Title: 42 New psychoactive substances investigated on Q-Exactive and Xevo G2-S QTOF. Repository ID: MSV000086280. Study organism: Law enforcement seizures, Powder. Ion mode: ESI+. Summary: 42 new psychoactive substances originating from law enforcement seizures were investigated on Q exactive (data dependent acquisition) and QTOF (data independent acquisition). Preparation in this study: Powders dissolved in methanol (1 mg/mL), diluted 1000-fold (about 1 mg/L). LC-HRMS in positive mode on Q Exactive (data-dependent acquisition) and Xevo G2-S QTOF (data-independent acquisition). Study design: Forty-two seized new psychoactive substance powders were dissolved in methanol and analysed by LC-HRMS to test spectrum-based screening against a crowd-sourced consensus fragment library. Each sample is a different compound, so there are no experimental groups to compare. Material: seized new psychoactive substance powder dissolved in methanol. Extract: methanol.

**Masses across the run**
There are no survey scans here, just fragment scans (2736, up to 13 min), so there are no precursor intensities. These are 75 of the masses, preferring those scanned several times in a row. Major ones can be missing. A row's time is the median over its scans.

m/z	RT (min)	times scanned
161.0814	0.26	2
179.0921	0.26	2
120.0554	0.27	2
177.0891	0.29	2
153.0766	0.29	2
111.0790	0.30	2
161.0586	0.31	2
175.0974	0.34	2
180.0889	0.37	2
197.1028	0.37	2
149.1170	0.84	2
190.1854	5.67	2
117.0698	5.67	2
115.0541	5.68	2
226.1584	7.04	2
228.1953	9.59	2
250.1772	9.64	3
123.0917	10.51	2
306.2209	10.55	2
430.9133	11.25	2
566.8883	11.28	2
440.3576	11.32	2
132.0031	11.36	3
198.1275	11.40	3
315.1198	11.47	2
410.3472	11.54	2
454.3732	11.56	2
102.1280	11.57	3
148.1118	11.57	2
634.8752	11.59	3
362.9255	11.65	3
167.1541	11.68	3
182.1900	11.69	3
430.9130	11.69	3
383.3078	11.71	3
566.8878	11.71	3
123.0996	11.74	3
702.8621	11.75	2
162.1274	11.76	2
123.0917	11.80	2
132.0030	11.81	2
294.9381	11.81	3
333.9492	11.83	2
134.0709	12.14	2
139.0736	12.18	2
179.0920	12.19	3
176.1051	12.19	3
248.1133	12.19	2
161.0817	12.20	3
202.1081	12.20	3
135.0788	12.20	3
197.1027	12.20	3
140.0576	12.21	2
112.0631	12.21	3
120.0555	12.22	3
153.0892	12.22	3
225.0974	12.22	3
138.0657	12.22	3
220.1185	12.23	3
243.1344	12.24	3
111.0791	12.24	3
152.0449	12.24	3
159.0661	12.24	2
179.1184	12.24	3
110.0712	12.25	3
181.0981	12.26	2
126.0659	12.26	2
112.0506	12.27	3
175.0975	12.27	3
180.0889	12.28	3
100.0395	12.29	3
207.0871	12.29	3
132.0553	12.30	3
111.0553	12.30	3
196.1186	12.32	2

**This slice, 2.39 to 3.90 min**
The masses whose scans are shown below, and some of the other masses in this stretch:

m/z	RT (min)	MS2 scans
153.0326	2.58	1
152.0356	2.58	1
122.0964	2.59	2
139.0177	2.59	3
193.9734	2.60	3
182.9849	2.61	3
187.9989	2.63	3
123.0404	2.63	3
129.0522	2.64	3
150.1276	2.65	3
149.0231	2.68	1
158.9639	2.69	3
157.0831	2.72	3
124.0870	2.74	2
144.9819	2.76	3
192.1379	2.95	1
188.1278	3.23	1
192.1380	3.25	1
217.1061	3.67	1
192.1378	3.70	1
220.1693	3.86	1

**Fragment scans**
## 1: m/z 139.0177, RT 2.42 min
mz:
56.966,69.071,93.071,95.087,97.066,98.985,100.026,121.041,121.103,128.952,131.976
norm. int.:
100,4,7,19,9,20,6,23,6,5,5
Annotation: Likely calcium adduct ion: CaC4H7N2O+. A better scan would help confirm this. Confidence 0.90.

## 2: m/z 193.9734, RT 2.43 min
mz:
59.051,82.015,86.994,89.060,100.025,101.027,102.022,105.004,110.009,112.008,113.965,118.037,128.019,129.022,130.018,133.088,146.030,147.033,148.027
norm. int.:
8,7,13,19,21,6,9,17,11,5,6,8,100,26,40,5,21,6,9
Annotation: Not annotated.

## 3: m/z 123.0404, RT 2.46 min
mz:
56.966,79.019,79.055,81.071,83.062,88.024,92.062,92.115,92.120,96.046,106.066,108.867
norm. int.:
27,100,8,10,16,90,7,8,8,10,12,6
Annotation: Unknown.

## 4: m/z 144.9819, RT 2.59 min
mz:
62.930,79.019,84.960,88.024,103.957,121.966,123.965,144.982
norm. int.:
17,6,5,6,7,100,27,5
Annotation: Reads as inorganic or metal-containing ion. Confidence 0.80.

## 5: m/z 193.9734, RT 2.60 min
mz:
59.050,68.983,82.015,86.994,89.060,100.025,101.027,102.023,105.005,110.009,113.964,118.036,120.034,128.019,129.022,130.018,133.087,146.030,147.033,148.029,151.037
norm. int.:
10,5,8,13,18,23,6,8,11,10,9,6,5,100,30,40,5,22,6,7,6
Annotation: No confident match or formula.

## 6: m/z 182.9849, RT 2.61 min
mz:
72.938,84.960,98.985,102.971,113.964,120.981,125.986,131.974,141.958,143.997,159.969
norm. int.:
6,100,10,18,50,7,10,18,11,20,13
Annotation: Reads as inorganic or metal-containing ion. A better scan would help confirm this. Confidence 0.78.

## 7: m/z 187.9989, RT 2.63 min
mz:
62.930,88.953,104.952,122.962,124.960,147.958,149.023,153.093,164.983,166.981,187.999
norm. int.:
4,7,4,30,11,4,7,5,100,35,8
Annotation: Reads as inorganic or metal-containing ion. Confidence 0.80.

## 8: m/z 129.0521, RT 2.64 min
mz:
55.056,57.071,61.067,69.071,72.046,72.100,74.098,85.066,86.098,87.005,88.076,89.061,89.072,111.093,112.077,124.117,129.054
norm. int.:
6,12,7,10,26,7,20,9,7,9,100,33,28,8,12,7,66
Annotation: Fragments with one fitting formula: 89.061 C4H9O2+, 57.071 C4H9+. Possible markers: 89.061 (polyethylene glycol unit).

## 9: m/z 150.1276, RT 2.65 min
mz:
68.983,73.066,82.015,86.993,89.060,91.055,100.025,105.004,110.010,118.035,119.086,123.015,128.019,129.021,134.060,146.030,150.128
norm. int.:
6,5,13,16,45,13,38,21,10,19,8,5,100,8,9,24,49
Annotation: Precursor loses C3H9N to 91.055. Fragments with one fitting formula: 91.055 C7H7+.

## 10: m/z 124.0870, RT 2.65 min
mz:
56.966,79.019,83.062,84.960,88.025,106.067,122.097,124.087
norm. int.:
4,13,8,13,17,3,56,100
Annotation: Fragments with one fitting formula: 83.062 C4H7N2+.

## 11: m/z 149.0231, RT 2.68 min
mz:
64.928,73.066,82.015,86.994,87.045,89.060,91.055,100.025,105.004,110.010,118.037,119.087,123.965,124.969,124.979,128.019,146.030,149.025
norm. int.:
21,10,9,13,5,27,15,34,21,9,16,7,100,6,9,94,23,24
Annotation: Ion formula probably C8H5O3+. This spectrum alone may not be enough to confirm it. Some main peaks are unassigned, so the spectrum may be mixed.

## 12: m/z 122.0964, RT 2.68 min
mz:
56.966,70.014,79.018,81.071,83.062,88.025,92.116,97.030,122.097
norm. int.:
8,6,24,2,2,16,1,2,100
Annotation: Ion formula probably C8H12N+. A better scan would help confirm this.

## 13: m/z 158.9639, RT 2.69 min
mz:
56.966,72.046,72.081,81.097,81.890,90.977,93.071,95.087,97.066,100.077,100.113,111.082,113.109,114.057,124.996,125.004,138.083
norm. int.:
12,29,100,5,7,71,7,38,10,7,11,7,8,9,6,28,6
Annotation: No confident match or formula.

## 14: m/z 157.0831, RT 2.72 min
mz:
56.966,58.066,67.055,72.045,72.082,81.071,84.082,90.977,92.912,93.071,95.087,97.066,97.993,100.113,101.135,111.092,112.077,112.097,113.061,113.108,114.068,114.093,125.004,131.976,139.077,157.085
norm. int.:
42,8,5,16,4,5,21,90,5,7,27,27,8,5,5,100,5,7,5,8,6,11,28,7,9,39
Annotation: Fragments with one fitting formula: 111.092 C6H11N2+.

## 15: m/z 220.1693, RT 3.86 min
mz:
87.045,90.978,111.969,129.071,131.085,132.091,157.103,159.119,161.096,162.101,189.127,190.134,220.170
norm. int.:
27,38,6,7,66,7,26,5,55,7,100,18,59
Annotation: Composition C14H22NO+; not identified further. Confidence 0.96.
Peaks: 220.170 = C14H22NO+ (precursor) | 189.127 = C13H17O+ (CH5N lost) | 161.096 = C11H13O+ (C3H9N lost) | 159.119 = C12H15+ (C2H7NO lost) | 157.103 = C12H13+ | 131.085 = C10H11+ (C4H11NO lost)

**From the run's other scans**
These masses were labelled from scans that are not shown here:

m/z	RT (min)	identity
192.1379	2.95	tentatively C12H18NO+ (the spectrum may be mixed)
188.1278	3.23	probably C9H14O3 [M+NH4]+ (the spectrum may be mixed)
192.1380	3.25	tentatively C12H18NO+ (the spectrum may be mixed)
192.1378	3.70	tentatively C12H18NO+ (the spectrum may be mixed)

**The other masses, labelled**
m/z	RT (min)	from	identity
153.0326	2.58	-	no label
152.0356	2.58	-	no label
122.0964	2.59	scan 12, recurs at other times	tentatively C8H12N+ (perhaps background, or a peak's tail)
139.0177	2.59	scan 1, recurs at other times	probably a calcium adduct ion (perhaps background, or a peak's tail)
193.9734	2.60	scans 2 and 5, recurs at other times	no label (perhaps background, or a peak's tail)
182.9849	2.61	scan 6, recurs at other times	probably an inorganic or metal-containing ion (perhaps background, or a peak's tail)
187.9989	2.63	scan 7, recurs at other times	probably an inorganic or metal-containing ion (perhaps background, or a peak's tail)
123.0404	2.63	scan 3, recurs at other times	no label (perhaps background, or a peak's tail)
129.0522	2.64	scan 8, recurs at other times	no label (perhaps background, or a peak's tail)
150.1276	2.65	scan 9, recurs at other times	no label (perhaps background, or a peak's tail)
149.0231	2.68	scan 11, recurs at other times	tentatively C8H5O3+ (the spectrum may be mixed) (perhaps background, or a peak's tail)
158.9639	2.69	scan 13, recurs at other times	no label (perhaps background, or a peak's tail)
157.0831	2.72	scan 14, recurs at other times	no label (perhaps background, or a peak's tail)
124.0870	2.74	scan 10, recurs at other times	no label (perhaps background, or a peak's tail)
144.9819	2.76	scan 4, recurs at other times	probably an inorganic or metal-containing ion (perhaps background, or a peak's tail)
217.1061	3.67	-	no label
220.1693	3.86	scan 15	C14H22NO+